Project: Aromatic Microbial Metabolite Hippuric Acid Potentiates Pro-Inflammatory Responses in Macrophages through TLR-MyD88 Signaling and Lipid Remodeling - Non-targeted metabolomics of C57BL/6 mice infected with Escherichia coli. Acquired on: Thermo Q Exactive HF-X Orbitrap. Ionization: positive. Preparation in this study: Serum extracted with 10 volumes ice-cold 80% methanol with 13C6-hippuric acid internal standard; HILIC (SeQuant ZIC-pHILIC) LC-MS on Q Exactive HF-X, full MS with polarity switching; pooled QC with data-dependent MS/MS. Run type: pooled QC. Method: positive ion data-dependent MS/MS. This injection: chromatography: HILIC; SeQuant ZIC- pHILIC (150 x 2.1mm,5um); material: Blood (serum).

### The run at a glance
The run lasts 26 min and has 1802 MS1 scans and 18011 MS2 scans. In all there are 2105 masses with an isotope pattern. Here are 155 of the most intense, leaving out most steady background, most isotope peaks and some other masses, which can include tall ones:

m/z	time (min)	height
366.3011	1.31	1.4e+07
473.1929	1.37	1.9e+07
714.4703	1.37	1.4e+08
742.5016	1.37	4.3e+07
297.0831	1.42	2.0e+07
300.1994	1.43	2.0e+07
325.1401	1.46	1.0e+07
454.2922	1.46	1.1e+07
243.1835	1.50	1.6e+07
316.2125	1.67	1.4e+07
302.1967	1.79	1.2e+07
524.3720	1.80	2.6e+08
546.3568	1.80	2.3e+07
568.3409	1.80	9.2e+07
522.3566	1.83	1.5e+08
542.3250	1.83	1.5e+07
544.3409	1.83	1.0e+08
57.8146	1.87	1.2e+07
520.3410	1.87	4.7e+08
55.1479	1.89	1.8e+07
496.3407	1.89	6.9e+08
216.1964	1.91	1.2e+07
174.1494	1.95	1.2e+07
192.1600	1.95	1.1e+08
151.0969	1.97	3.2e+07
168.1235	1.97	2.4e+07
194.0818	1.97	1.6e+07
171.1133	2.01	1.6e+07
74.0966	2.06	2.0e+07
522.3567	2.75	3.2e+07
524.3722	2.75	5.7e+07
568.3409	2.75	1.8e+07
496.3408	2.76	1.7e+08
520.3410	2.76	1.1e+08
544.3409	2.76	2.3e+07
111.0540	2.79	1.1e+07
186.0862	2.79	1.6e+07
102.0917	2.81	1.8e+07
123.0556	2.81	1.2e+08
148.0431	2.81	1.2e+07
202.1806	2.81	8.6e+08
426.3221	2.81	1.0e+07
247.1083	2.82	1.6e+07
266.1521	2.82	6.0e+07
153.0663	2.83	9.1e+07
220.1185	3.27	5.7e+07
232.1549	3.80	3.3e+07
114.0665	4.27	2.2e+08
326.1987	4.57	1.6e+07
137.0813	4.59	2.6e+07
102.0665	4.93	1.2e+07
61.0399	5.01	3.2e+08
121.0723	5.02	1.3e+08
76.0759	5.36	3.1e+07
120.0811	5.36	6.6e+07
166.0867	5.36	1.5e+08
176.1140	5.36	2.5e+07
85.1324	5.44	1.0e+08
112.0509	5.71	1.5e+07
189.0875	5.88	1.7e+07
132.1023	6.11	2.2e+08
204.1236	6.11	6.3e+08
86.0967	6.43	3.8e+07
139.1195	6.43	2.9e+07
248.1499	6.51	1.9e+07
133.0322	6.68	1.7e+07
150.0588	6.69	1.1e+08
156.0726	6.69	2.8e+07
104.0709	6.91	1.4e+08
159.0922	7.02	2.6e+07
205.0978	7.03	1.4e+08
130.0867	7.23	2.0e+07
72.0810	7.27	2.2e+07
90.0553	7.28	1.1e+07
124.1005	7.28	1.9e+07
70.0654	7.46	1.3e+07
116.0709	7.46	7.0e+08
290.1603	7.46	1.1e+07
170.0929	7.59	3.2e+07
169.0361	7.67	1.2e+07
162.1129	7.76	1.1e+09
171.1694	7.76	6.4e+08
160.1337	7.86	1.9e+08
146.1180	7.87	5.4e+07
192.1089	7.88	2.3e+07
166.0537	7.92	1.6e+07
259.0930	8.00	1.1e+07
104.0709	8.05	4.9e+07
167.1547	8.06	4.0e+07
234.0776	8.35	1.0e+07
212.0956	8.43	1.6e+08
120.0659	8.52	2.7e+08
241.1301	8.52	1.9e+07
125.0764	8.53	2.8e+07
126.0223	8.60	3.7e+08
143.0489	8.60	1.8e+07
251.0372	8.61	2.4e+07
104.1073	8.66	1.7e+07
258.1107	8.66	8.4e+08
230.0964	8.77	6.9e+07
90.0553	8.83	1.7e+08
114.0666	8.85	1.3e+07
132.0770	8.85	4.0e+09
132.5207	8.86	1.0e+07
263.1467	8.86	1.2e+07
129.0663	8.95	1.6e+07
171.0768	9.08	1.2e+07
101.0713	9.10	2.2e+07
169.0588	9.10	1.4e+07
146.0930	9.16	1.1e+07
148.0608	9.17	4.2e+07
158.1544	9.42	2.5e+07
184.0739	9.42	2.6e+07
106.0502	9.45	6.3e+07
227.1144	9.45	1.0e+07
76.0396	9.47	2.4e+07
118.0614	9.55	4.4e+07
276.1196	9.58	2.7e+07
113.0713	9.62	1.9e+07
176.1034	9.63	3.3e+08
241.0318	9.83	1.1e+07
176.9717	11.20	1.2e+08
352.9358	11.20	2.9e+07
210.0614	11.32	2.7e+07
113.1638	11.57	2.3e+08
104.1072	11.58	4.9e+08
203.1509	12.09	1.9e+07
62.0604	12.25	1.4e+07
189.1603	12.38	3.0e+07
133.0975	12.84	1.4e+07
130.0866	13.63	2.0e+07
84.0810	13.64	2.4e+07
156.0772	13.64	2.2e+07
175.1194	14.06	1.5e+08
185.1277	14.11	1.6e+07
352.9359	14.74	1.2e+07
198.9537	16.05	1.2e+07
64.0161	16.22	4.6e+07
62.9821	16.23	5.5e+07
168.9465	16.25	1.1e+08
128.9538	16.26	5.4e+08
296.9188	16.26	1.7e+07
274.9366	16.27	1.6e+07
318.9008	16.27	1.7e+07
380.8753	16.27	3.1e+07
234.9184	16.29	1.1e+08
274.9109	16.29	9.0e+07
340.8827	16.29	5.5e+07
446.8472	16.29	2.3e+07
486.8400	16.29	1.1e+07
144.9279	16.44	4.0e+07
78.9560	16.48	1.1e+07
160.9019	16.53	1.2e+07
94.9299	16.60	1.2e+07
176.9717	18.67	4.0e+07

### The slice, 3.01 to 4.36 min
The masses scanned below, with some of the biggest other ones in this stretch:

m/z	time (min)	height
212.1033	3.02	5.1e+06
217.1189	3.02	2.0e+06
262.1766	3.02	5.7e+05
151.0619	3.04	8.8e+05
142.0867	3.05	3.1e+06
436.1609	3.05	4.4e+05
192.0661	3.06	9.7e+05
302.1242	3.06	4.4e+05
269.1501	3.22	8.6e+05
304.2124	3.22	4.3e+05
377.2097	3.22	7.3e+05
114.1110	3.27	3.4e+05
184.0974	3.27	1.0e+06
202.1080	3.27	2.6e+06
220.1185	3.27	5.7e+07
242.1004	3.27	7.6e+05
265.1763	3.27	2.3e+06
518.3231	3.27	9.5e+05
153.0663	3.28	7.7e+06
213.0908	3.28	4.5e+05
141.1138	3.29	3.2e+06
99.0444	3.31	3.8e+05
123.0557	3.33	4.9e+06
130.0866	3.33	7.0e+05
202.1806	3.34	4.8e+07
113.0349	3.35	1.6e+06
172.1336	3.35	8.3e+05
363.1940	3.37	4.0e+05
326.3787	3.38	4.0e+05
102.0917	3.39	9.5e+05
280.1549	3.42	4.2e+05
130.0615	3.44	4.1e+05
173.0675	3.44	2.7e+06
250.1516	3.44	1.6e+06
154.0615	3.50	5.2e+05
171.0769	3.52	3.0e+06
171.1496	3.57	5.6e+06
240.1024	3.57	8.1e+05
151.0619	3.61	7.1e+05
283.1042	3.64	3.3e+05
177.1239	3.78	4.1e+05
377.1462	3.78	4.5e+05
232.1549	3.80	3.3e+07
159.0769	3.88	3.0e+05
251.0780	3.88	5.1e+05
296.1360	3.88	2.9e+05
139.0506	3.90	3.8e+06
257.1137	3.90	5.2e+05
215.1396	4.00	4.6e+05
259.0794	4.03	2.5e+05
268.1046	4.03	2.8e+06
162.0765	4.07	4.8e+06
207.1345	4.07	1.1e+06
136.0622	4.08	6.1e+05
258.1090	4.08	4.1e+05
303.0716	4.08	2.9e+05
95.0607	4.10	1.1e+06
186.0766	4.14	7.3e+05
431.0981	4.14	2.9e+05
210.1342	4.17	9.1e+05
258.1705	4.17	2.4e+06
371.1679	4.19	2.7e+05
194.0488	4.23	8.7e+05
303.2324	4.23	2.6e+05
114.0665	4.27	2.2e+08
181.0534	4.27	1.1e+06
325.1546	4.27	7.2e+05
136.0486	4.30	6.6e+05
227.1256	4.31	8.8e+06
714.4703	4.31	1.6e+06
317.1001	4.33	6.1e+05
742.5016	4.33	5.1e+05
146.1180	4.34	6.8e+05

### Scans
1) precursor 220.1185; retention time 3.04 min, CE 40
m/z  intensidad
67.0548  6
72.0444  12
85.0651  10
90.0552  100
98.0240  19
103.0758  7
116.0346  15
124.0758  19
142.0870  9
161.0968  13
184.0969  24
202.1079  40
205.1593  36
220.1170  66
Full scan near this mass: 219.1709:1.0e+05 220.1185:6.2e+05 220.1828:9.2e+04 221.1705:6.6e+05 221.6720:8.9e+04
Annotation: [M+H]+, C9H17NO5, C(=O)(O)CCNC(=O)C(O)C(C)(C)CO, pantothenic acid [level 2] A positional isomer or stereoisomer could give the same spectrum. Belongs to Organic oxygen compounds / Organooxygen compounds.
Peak formulas, by exact mass: 67.0548 C5H7+; 72.0444 C3H6NO+; 85.0651 C5H9O+; 90.0552 C3H8NO2+; 98.0240 C4H4NO2+; 103.0758 C5H11O2+; 116.0346 C4H6NO3+; 124.0758 C7H10NO+; 142.0870 C7H12NO2+ loss of C2H6O3; 184.0969 C9H14NO3+ loss of 2 H2O; 202.1079 C9H16NO4+ loss of H2O; 220.1170 precursor

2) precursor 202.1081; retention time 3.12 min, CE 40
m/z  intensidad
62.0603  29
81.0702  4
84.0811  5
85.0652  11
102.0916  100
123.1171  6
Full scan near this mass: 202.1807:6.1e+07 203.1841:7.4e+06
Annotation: Composition C9H16NO4+; not identified further.
Peak formulas, by exact mass: 62.0603 C2H8NO+; 81.0702 C6H9+; 84.0811 C5H10N+; 85.0652 C5H9O+; 102.0916 C5H12NO+

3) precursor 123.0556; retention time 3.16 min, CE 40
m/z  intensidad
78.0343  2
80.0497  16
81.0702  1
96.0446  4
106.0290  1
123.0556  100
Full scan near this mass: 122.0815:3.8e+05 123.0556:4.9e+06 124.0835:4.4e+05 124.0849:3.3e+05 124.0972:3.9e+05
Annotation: Composition C6H7N2O+; not identified further. Class: Pyridines and derivatives.
Peak formulas, by exact mass: 78.0343 C5H4N+ loss of CH3NO; 80.0497 C5H6N+ loss of HNCO; 96.0446 C5H6NO+ loss of HCN; 106.0290 C6H4NO+ loss of NH3; 123.0556 precursor

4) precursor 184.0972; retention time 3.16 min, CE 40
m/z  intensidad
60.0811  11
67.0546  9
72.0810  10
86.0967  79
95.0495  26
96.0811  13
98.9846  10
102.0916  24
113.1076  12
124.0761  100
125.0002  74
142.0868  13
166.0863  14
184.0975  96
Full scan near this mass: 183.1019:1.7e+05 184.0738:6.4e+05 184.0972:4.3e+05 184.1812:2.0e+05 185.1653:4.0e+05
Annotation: Comes out with scan 1, and together they fit one molecule, C9H17NO5, as [M+H]+ there and [M+H-2H2O]+ here. So this ion is probably C9H14NO3+.
Peak formulas, by exact mass: 60.0811 C3H10N+; 67.0546 C5H7+; 72.0810 C4H10N+; 86.0967 C5H12N+ loss of C4H2O3; 95.0495 C6H7O+ loss of C3H7NO2; 96.0811 C6H10N+ loss of C3H4O3; 102.0916 C5H12NO+ loss of C4H2O2; 124.0761 C7H10NO+ loss of C2H4O2; 142.0868 C7H12NO2+ loss of C2H2O; 166.0863 C9H12NO2+ loss of H2O; 184.0975 precursor

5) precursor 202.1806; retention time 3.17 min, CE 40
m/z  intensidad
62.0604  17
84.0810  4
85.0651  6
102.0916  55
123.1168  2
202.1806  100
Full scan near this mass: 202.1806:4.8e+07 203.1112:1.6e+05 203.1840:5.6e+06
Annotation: 4-Hydroxy-1-(2-hydroxyethyl)-2,2,6,6-tetramethylpiperidine, C11H23NO2, [M+H]+, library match (level 2). SMILES CC1(C)CC(O)CC(C)(C)N1CCO.
Peak formulas, by exact mass: 62.0604 C2H8NO+; 84.0810 C5H10N+ tetrahydropyridinium (piperidine type); 85.0651 C5H9O+; 102.0916 C5H12NO+; 123.1168 C9H15+; 202.1806 precursor

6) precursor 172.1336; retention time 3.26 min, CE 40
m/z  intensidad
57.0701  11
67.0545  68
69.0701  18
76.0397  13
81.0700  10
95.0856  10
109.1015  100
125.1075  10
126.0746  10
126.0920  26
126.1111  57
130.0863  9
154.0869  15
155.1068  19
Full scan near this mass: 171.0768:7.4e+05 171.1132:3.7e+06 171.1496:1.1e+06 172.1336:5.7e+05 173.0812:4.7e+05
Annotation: Composition C9H18NO2+; not identified further.
Peak formulas, by exact mass: 57.0701 C4H9+; 67.0545 C5H7+; 69.0701 C5H9+; 81.0700 C6H9+ loss of C3H9NO2; 95.0856 C7H11+ loss of C2H7NO2; 109.1015 C8H13+ loss of CH5NO2; 155.1068 C9H15O2+ loss of NH3

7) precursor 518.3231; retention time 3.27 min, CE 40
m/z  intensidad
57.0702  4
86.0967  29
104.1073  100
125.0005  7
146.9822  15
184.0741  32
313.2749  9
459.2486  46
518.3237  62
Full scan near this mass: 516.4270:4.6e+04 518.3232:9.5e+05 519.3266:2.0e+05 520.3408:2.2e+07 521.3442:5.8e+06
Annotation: LPC 16:0, C24H50NO7P, [M+Na]+ (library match). Belongs to lysophosphatidylcholine.
Peak formulas, by exact mass: 57.0702 C4H9+; 86.0967 C5H12N+; 104.1073 C5H14NO+; 146.9822 C2H5NaO4P+; 313.2749 C19H37O3+; 459.2486 C21H41NaO7P+ loss of C3H9N; 518.3237 precursor

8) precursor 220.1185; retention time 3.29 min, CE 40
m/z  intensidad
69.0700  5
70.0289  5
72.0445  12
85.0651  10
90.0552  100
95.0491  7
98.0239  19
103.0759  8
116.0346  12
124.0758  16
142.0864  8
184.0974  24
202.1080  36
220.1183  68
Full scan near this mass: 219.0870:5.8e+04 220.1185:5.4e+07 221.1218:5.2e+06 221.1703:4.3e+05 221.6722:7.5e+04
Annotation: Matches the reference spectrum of pantothenic acid. Formula C9H17NO5, ion [M+H]+, structure CC(C)(CO)C(O)C(=O)NCCC(=O)O. Class: Organic oxygen compounds > Organooxygen compounds.
Peak formulas, by exact mass: 69.0700 C5H9+; 70.0289 C3H4NO+; 72.0445 C3H6NO+; 85.0651 C5H9O+; 90.0552 C3H8NO2+; 95.0491 C6H7O+; 98.0239 C4H4NO2+; 103.0759 C5H11O2+; 116.0346 C4H6NO3+; 124.0758 C7H10NO+; 142.0864 C7H12NO2+ loss of C2H6O3; 184.0974 C9H14NO3+ loss of 2 H2O; 202.1080 C9H16NO4+ loss of H2O; 220.1183 precursor

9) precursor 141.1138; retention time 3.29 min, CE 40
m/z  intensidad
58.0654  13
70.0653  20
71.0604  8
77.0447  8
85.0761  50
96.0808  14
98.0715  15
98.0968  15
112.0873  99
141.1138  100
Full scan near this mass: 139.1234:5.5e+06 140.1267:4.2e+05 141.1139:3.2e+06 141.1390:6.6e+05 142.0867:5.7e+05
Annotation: C6H13N4+; most likely C6H12N4 as [M+H]+. No structure assigned. Class: Diazinanes.
Peak formulas, by exact mass: 58.0654 C3H8N+ loss of C3H5N3; 70.0653 C4H8N+ loss of C2H5N3; 71.0604 C3H7N2+ loss of C3H6N2; 85.0761 C4H9N2+ loss of C2H4N2; 98.0715 C4H8N3+ loss of C2H5N; 112.0873 C5H10N3+ loss of CH3N; 141.1138 precursor

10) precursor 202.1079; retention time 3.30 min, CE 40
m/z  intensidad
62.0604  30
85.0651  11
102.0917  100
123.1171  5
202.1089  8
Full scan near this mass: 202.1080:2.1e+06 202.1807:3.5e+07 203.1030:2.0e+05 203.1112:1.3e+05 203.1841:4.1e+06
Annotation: Appears at about the same time as scan 8, which has this ion among its fragments, so it may be a piece broken off in the ion source. From this scan alone: Composition C9H16NO4+; not identified further.
Peak formulas, by exact mass: 62.0604 C2H8NO+; 85.0651 C5H9O+; 102.0917 C5H12NO+; 202.1089 precursor

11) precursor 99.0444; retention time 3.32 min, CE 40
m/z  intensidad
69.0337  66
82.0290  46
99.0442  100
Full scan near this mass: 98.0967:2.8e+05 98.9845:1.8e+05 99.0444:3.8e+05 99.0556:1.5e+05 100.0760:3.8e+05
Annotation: Composition C5H7O2+; not identified further. Another ion of the same compound would help confirm this.
Peak formulas, by exact mass: 69.0337 C4H5O+ loss of CH2O; 99.0442 precursor

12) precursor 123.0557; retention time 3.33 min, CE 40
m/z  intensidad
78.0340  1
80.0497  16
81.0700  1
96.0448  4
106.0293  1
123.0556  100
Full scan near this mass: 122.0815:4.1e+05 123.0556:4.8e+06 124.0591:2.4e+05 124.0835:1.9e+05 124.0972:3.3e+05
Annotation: [M+H]+ of C6H6N2O, probably Nicotinamide, NC(=O)c1cccnc1. Class: Pyridines and derivatives.
Peak formulas, by exact mass: 78.0340 C5H4N+ loss of CH3NO; 80.0497 C5H6N+ loss of HNCO; 96.0448 C5H6NO+ loss of HCN; 106.0293 C6H4NO+ loss of NH3; 123.0556 precursor
Candidates for C6H6N2O [M+H]+, with the chance of each: Nicotinamide, NC(=O)c1cccnc1 0.89; other 0.11

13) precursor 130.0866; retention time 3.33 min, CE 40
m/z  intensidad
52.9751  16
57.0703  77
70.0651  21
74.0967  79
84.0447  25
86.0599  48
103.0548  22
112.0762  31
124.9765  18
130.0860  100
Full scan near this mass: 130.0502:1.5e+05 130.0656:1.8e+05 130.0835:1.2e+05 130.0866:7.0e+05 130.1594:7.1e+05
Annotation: Composition C6H12NO2+; not identified further.
Peak formulas, by exact mass: 57.0703 C4H9+ loss of C2H3NO2; 70.0651 C4H8N+ loss of C2H4O2; 74.0967 C4H12N+ loss of C2O2; 84.0447 C4H6NO+ loss of C2H6O; 86.0599 C4H8NO+ loss of C2H4O; 112.0762 C6H10NO+ loss of H2O; 130.0860 precursor

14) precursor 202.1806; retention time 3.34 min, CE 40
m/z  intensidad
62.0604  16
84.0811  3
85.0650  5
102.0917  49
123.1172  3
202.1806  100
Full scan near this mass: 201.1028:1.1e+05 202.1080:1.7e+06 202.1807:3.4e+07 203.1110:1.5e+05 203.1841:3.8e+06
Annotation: Putatively 4-Hydroxy-1-(2-hydroxyethyl)-2,2,6,6-tetramethylpiperidine (C11H23NO2, [M+H]+): CC1(C)CC(O)CC(C)(C)N1CCO Regioisomers cannot be ruled out by MS2.
Peak formulas, by exact mass: 62.0604 C2H8NO+; 84.0811 C5H10N+ tetrahydropyridinium (piperidine type); 85.0650 C5H9O+; 102.0917 C5H12NO+; 123.1172 C9H15+; 202.1806 precursor

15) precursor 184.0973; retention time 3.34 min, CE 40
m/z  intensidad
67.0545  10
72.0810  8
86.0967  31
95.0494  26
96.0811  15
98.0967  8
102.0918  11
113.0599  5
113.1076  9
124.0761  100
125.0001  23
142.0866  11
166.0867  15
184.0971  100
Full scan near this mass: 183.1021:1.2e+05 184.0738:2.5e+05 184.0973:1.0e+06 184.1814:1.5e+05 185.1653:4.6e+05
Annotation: This mass peaks at the same time as that of scan 1, and together they fit one molecule, C9H17NO5, as [M+H]+ there and [M+H-2H2O]+ here. The ion is then C9H14NO3+.
Peak formulas, by exact mass: 67.0545 C5H7+; 72.0810 C4H10N+; 86.0967 C5H12N+ loss of C4H2O3; 95.0494 C6H7O+ loss of C3H7NO2; 96.0811 C6H10N+ loss of C3H4O3; 98.0967 C6H12N+ loss of C3H2O3; 102.0918 C5H12NO+ loss of C4H2O2; 113.0599 C6H9O2+ loss of C3H5NO; 124.0761 C7H10NO+ loss of C2H4O2; 142.0866 C7H12NO2+ loss of C2H2O; 166.0867 C9H12NO2+ loss of H2O; 184.0971 precursor

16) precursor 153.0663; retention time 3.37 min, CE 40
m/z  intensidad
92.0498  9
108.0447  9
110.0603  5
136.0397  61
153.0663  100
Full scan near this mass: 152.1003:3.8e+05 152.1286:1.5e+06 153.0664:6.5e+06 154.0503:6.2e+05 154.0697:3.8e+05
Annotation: Best structure, with high confidence: N1-Methyl-2-pyridone-5-carboxamide, Cn1cc(C(N)=O)ccc1=O (C7H8N2O2, [M+H]+). Class: Pyridines and derivatives.
Peak formulas, by exact mass: 92.0498 C6H6N+ loss of CH3NO2; 108.0447 C6H6NO+ loss of CH3NO; 110.0603 C6H8NO+ loss of HNCO; 136.0397 C7H6NO2+ loss of NH3; 153.0663 precursor
Candidates for C7H8N2O2 [M+H]+, with the chance of each: N1-Methyl-2-pyridone-5-carboxamide, Cn1cc(C(N)=O)ccc1=O 0.94; other 0.06

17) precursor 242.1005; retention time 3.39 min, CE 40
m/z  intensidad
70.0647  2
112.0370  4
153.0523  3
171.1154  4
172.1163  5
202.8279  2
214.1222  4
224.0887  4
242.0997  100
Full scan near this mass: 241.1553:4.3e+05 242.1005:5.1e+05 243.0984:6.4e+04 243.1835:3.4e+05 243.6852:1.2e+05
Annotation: This mass peaks at the same time as that of scan 1, and together they fit one molecule, C9H17NO5, as [M+H]+ there and [M+Na]+ here. That would make the ion C9H17NNaO5+.

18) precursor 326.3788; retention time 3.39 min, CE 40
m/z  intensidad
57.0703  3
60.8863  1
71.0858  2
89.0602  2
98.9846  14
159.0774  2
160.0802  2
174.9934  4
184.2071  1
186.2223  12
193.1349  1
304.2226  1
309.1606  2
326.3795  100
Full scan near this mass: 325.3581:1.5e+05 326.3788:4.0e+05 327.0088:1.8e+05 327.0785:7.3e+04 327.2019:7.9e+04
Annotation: Composition C22H48N+; not identified further.

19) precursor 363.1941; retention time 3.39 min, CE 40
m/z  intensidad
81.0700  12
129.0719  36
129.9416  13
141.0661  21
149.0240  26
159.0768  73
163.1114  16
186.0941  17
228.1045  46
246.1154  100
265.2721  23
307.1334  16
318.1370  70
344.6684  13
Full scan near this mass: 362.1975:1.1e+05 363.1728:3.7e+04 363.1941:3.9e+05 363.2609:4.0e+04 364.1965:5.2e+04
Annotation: Losses from the precursor: C2H7N to 318.1370. Fragments with one fitting formula: 159.0768 C6H11N2O3+, 141.0661 C6H9N2O2+, 81.0700 C6H9+. No formula scored well. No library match.

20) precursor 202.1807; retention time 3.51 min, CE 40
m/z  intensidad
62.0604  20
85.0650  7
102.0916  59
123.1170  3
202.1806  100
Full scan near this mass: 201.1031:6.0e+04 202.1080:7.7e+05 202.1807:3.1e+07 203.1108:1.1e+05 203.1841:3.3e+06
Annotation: C11H23NO2, seen as [M+H]+. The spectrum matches 4-Hydroxy-1-(2-hydroxyethyl)-2,2,6,6-tetramethylpiperidine, CC1(C)CC(O)CC(C)(C)N1CCO (MSI level 2).
Peak formulas, by exact mass: 62.0604 C2H8NO+; 85.0650 C5H9O+; 102.0916 C5H12NO+; 123.1170 C9H15+; 202.1806 precursor

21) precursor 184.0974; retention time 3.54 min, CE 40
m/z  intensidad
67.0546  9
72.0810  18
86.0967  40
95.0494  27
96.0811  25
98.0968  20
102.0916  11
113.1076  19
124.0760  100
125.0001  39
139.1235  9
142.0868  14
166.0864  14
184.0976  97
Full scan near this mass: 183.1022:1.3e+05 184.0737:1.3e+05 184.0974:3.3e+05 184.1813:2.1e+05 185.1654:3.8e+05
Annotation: This mass peaks at the same time as that of scan 1, and the two masses fit one molecule, C9H17NO5, as [M+H]+ there and [M+H-2H2O]+ here. So this ion is probably C9H14NO3+.
Peak formulas, by exact mass: 67.0546 C5H7+; 72.0810 C4H10N+; 86.0967 C5H12N+ loss of C4H2O3; 95.0494 C6H7O+ loss of C3H7NO2; 96.0811 C6H10N+ loss of C3H4O3; 98.0968 C6H12N+ loss of C3H2O3; 102.0916 C5H12NO+ loss of C4H2O2; 124.0760 C7H10NO+ loss of C2H4O2; 142.0868 C7H12NO2+ loss of C2H2O; 166.0864 C9H12NO2+ loss of H2O; 184.0976 precursor
Candidates for C9H15NO4 [M+H-H2O]+, with the chance of each: CC(=CC(=O)NCCC(=O)O)CCO (in silico) 0.12; other 0.88

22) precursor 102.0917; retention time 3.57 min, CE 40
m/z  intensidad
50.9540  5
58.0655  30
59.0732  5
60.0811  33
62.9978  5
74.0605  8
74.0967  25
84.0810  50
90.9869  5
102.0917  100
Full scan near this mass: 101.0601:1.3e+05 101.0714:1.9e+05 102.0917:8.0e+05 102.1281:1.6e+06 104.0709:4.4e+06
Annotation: Composition C5H12NO+; not identified further.
Peak formulas, by exact mass: 58.0655 C3H8N+ loss of C2H4O; 60.0811 C3H10N+ loss of C2H2O; 74.0605 C3H8NO+ loss of C2H4; 74.0967 C4H12N+ loss of CO; 84.0810 C5H10N+ loss of H2O; 102.0917 precursor

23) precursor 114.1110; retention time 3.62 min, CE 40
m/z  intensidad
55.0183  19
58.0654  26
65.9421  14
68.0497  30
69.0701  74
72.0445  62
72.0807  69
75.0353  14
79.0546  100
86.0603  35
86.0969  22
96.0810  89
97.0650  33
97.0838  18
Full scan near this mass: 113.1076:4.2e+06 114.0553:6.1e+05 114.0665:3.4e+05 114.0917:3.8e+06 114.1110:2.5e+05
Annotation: C6H13N2+; most likely C6H12N2 as [M+H]+. No structure assigned. The selected precursor is its M+1 isotope peak. The spectrum may be mixed.

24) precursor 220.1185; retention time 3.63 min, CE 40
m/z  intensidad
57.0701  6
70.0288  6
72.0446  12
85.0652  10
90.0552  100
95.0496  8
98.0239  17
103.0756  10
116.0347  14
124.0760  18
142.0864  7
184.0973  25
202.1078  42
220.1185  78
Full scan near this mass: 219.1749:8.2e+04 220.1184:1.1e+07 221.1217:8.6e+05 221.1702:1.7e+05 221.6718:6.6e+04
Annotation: C9H17NO5, seen as [M+H]+. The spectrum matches pantothenic acid, CC(C)(CO)C(O)C(=O)NCCC(=O)O (MSI level 2). (Organic oxygen compounds / Organooxygen compounds).
Peak formulas, by exact mass: 57.0701 C4H9+; 70.0288 C3H4NO+; 72.0446 C3H6NO+; 85.0652 C5H9O+; 90.0552 C3H8NO2+; 95.0496 C6H7O+; 98.0239 C4H4NO2+; 103.0756 C5H11O2+; 116.0347 C4H6NO3+; 124.0760 C7H10NO+; 142.0864 C7H12NO2+ loss of C2H6O3; 184.0973 C9H14NO3+ loss of 2 H2O; 202.1078 C9H16NO4+ loss of H2O; 220.1185 precursor

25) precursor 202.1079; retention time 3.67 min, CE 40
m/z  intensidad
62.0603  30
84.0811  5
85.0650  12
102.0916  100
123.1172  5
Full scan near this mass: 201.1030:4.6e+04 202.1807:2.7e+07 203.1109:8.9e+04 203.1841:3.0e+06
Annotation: This mass peaks at the same time as that of scan 8, which has this ion among its fragments, so it may be a piece broken off in the ion source. Without that clue: Composition C9H16NO4+; not identified further.
Peak formulas, by exact mass: 62.0603 C2H8NO+; 84.0811 C5H10N+; 85.0650 C5H9O+; 102.0916 C5H12NO+

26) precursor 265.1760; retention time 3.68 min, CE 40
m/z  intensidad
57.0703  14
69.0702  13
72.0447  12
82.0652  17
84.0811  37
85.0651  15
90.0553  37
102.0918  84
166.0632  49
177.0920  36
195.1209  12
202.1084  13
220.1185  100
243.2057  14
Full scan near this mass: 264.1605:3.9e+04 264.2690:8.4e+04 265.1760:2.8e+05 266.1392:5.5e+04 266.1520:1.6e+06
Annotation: C11H25N2O5+; most likely C11H21NO5 as [M+NH4]+. No structure assigned.
Peak formulas, by exact mass: 57.0703 C4H9+; 69.0702 C5H9+; 72.0447 C3H6NO+; 82.0652 C5H8N+; 84.0811 C5H10N+; 85.0651 C5H9O+; 90.0553 C3H8NO2+; 102.0918 C5H12NO+; 202.1084 C9H16NO4+; 220.1185 C9H18NO5+ loss of C2H7N

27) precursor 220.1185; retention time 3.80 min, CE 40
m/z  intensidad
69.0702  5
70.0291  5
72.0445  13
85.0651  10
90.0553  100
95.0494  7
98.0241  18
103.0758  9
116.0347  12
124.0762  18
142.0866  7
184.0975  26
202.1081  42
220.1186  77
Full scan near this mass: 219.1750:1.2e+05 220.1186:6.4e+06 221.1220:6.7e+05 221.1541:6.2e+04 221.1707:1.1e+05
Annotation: pantothenic acid, C9H17NO5, [M+H]+, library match (level 2). SMILES CC(C)(CO)C(O)C(=O)NCCC(=O)O. Belongs to Organooxygen compounds.
Peak formulas, by exact mass: 69.0702 C5H9+; 70.0291 C3H4NO+; 72.0445 C3H6NO+; 85.0651 C5H9O+; 90.0553 C3H8NO2+; 95.0494 C6H7O+; 98.0241 C4H4NO2+; 103.0758 C5H11O2+; 116.0347 C4H6NO3+; 124.0762 C7H10NO+; 142.0866 C7H12NO2+ loss of C2H6O3; 184.0975 C9H14NO3+ loss of 2 H2O; 202.1081 C9H16NO4+ loss of H2O; 220.1186 precursor

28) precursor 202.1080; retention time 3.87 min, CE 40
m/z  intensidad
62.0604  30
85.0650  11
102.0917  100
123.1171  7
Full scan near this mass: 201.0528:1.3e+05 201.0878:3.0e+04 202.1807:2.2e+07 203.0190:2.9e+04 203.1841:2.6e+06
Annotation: This mass peaks at the same time as that of scan 8, whose fragments include this mass, so it may be a piece broken off in the ion source. Without that clue: Composition C9H16NO4+; not identified further.
Peak formulas, by exact mass: 62.0604 C2H8NO+; 85.0650 C5H9O+; 102.0917 C5H12NO+

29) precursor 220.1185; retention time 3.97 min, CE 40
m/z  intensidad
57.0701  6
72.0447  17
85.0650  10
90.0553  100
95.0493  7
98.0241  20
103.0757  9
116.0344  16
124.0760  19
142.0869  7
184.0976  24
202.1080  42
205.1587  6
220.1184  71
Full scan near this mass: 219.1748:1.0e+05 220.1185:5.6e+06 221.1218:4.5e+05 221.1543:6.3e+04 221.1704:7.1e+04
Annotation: Putatively pantothenic acid (C9H17NO5, [M+H]+): CC(C)(CO)C(O)C(=O)NCCC(=O)O. Belongs to Organooxygen compounds.
Peak formulas, by exact mass: 57.0701 C4H9+; 72.0447 C3H6NO+; 85.0650 C5H9O+; 90.0553 C3H8NO2+; 95.0493 C6H7O+; 98.0241 C4H4NO2+; 103.0757 C5H11O2+; 116.0344 C4H6NO3+; 124.0760 C7H10NO+; 142.0869 C7H12NO2+ loss of C2H6O3; 184.0976 C9H14NO3+ loss of 2 H2O; 202.1080 C9H16NO4+ loss of H2O; 220.1184 precursor

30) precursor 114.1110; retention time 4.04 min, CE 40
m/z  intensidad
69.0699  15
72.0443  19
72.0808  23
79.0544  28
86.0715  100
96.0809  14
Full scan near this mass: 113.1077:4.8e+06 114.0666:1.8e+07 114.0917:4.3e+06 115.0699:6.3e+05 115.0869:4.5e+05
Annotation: Composition C6H13N2+; not identified further. The selected precursor is its M+1 isotope peak. The spectrum may be mixed.

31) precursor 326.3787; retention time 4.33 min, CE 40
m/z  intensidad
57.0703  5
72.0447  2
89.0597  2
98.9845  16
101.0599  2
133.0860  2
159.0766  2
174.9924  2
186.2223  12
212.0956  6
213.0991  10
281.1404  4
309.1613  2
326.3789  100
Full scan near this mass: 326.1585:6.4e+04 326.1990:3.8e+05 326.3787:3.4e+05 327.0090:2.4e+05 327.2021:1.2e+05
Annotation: Ion formula probably C22H48N+. The spectrum may be mixed.

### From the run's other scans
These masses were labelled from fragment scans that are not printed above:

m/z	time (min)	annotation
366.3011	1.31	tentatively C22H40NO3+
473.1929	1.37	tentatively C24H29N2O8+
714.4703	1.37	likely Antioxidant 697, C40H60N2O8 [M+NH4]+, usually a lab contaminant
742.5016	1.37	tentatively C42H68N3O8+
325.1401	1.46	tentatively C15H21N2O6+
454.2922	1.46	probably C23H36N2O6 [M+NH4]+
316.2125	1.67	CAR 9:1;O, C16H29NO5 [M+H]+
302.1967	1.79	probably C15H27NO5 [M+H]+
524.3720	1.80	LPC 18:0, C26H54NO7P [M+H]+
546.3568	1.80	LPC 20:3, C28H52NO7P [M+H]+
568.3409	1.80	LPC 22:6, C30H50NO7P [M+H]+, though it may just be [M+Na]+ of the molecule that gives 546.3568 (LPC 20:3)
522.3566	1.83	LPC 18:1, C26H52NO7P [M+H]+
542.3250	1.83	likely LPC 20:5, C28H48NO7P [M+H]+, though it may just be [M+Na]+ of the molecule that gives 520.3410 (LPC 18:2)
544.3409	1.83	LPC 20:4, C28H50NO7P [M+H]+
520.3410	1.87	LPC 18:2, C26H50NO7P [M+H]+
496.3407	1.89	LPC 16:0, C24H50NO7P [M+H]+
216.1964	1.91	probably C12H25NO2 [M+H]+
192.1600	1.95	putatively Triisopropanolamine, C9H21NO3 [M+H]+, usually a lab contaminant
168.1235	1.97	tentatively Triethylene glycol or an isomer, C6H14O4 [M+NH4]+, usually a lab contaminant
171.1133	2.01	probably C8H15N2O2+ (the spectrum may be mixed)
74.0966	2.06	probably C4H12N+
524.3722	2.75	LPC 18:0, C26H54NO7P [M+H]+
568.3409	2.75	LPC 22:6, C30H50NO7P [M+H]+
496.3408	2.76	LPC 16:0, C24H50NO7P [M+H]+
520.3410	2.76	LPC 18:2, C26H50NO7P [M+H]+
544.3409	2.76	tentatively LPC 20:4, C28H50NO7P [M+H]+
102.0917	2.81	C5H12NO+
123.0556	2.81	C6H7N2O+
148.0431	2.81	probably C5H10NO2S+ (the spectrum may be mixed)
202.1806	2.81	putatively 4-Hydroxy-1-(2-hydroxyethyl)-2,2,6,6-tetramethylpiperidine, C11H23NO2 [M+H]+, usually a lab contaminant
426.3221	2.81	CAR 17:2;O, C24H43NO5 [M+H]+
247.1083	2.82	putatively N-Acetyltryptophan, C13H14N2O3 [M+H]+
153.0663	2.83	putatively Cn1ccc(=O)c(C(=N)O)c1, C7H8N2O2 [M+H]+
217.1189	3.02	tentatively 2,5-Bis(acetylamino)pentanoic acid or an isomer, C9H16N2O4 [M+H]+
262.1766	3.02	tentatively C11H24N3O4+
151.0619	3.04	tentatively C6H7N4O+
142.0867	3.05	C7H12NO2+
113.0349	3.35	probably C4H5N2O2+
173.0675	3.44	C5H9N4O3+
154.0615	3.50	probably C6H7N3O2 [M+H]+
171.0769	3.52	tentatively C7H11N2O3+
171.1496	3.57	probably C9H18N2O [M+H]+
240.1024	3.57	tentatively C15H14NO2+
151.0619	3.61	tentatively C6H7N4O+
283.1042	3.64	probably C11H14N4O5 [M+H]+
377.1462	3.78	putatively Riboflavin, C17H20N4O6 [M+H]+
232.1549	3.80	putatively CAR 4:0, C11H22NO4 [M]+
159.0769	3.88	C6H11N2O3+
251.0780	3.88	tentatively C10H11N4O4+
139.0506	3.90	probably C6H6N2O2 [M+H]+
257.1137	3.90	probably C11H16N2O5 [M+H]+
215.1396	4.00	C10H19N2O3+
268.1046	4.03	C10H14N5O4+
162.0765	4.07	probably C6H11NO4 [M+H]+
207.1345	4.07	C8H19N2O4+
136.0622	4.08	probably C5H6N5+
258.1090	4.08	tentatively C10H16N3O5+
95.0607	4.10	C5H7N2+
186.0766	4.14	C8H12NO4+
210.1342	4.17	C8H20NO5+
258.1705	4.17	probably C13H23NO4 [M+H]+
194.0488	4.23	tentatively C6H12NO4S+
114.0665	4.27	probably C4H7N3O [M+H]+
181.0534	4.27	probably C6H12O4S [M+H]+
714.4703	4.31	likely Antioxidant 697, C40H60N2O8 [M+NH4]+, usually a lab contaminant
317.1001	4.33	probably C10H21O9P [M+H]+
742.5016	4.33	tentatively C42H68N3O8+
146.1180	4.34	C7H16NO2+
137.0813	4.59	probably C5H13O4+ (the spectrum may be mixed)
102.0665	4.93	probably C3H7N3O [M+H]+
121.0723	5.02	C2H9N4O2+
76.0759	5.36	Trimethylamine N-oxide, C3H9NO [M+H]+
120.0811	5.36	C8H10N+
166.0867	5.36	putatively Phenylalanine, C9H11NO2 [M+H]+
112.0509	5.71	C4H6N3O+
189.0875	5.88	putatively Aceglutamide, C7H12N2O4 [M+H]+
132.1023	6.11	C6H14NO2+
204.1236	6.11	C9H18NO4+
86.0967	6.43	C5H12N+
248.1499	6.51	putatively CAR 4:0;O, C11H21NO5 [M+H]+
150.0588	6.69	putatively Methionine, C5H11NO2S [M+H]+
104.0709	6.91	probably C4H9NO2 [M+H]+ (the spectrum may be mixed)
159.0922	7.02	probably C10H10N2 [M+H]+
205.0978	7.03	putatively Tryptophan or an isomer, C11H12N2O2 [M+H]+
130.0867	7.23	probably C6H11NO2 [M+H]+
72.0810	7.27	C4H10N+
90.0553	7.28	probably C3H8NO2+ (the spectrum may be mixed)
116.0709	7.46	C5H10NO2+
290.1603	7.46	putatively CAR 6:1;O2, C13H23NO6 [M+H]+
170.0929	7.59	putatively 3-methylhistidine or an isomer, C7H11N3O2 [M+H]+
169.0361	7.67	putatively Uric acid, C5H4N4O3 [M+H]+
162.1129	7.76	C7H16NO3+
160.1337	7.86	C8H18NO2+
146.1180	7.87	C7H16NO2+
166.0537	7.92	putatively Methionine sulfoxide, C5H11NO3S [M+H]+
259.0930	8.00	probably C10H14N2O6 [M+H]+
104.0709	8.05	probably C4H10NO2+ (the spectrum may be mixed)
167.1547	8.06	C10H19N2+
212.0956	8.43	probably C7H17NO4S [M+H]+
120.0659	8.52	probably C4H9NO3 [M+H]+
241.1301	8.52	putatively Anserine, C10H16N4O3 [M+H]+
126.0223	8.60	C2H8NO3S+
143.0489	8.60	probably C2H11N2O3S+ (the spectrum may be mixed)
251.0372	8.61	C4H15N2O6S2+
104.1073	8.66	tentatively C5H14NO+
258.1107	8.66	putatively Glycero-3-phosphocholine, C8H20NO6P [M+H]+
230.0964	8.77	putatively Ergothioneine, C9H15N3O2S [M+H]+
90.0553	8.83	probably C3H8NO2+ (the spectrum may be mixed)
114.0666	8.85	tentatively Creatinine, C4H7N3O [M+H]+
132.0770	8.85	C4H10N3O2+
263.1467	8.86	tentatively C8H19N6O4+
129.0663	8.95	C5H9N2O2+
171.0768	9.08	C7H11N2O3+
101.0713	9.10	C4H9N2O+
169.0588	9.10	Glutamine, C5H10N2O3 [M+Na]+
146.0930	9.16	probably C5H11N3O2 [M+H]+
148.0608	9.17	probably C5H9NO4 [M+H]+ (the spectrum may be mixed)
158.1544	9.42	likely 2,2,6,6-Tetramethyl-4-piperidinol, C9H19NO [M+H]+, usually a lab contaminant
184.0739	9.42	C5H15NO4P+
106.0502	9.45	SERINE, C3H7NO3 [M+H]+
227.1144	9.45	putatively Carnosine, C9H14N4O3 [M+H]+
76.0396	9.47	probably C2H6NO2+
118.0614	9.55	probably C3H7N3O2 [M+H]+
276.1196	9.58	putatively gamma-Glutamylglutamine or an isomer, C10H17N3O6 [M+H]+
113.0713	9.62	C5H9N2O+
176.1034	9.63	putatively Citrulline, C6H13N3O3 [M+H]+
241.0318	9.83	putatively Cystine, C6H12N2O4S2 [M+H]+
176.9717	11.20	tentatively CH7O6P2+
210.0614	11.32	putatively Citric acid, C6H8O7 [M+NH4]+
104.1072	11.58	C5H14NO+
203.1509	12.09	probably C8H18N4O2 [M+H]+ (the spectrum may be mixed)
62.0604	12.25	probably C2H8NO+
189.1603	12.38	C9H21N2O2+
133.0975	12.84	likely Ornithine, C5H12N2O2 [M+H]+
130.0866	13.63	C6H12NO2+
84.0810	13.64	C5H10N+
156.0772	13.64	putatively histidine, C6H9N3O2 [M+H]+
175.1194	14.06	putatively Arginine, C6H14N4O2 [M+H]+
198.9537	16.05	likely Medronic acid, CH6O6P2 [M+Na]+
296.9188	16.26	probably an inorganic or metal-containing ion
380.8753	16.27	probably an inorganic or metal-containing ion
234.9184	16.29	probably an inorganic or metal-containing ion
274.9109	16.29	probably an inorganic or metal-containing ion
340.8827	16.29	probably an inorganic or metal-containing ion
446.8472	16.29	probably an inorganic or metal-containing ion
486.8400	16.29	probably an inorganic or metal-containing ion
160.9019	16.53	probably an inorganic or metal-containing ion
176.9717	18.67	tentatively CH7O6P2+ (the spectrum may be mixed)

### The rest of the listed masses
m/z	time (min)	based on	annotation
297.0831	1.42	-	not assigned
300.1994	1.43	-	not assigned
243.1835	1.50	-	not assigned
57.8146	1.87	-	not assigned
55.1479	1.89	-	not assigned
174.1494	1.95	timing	probably [M+H-H2O]+ of the molecule that gives 192.1600 (putatively Triisopropanolamine), usually a lab contaminant
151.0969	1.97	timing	probably [M+H]+ of the molecule that gives 168.1235 (tentatively Triethylene glycol or an isomer), usually a lab contaminant
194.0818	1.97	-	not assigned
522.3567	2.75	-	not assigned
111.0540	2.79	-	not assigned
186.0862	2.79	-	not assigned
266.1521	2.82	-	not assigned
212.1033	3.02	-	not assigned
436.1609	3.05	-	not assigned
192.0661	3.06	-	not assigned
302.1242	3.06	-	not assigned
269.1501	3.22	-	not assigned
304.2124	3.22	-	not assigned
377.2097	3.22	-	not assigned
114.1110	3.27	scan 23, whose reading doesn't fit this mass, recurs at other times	not assigned (perhaps background, or a peak's tail)
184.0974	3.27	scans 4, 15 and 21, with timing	probably [M+H-2H2O]+ of the molecule that gives 220.1185 (putatively pantothenic acid)
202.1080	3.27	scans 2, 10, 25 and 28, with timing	C9H16NO4+, probably an in-source fragment of the molecule that gives 265.1763 (C11H21NO5)
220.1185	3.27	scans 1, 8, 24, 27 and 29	putatively pantothenic acid, C9H17NO5 [M+H]+
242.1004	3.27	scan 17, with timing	probably [M+Na]+ of the molecule that gives 220.1185 (putatively pantothenic acid)
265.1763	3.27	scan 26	probably C11H21NO5 [M+NH4]+
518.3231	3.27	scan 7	putatively LPC 16:0, C24H50NO7P [M+Na]+
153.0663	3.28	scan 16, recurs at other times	N1-Methyl-2-pyridone-5-carboxamide, C7H8N2O2 [M+H]+ (perhaps background, or a peak's tail)
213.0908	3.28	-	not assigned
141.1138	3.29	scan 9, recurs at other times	probably C6H12N4 [M+H]+ (perhaps background, or a peak's tail)
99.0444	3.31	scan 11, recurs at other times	probably C5H7O2+ (perhaps background, or a peak's tail)
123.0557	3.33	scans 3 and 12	likely Nicotinamide, C6H6N2O [M+H]+
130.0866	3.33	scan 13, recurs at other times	C6H12NO2+ (perhaps background, or a peak's tail)
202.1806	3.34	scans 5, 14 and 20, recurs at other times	putatively 4-Hydroxy-1-(2-hydroxyethyl)-2,2,6,6-tetramethylpiperidine, C11H23NO2 [M+H]+, usually a lab contaminant (perhaps background, or a peak's tail)
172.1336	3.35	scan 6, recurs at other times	C9H18NO2+ (perhaps background, or a peak's tail)
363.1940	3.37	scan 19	not assigned
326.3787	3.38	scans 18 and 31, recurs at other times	probably C22H48N+ (perhaps background, or a peak's tail)
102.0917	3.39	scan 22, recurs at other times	C5H12NO+ (perhaps background, or a peak's tail)
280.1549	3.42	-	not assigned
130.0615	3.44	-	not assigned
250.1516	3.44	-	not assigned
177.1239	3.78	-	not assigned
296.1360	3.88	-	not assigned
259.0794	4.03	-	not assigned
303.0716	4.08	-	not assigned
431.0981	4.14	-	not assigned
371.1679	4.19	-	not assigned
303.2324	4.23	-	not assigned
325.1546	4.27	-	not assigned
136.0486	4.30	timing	probably [M+Na]+ of the molecule that gives 114.0665 (C4H7N3O)
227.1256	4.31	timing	probably [2M+H]+ of the molecule that gives 114.0665 (C4H7N3O)
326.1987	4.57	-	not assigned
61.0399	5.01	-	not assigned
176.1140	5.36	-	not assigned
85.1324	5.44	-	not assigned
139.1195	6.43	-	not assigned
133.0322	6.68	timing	probably [M+H-NH3]+ of the molecule that gives 150.0588 (putatively Methionine)
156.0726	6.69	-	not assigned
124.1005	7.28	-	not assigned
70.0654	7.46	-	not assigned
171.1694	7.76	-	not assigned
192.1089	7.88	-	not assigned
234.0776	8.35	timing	probably [M+Na]+ of the molecule that gives 212.0956 (C7H17NO4S)
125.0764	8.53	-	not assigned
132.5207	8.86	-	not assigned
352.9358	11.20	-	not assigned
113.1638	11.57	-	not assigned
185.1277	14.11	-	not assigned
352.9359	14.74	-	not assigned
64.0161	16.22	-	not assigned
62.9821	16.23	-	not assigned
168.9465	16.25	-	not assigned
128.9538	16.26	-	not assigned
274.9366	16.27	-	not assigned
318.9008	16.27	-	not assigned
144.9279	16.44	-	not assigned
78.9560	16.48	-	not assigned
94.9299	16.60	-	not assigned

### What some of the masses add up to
- At 1.95 min, 2 masses probably come from one molecule, putatively Triisopropanolamine (C9H21NO3), usually a lab contaminant: 192.1600 [M+H]+ and 174.1494 [M+H-H2O]+.
- At 1.97 min, 2 masses probably come from one molecule, tentatively Triethylene glycol or an isomer (C6H14O4), usually a lab contaminant: 168.1235 [M+NH4]+ and 151.0969 [M+H]+.
- At 3.27 min, 3 masses probably come from one molecule, putatively pantothenic acid (C9H17NO5): 220.1185 [M+H]+, 242.1004 [M+Na]+ and 184.0974 [M+H-2H2O]+.
- At 3.27 min, 2 masses probably come from one molecule, C11H21NO5: 265.1763 [M+NH4]+ and 202.1080 fragment.
- At 4.27 min, 3 masses probably come from one molecule, C4H7N3O: 114.0665 [M+H]+, 136.0486 [M+Na]+ and 227.1256 [2M+H]+.
- At 6.69 min, 2 masses probably come from one molecule, putatively Methionine (C5H11NO2S): 150.0588 [M+H]+ and 133.0322 [M+H-NH3]+.
- At 8.43 min, 2 masses probably come from one molecule, C7H17NO4S: 212.0956 [M+H]+ and 234.0776 [M+Na]+.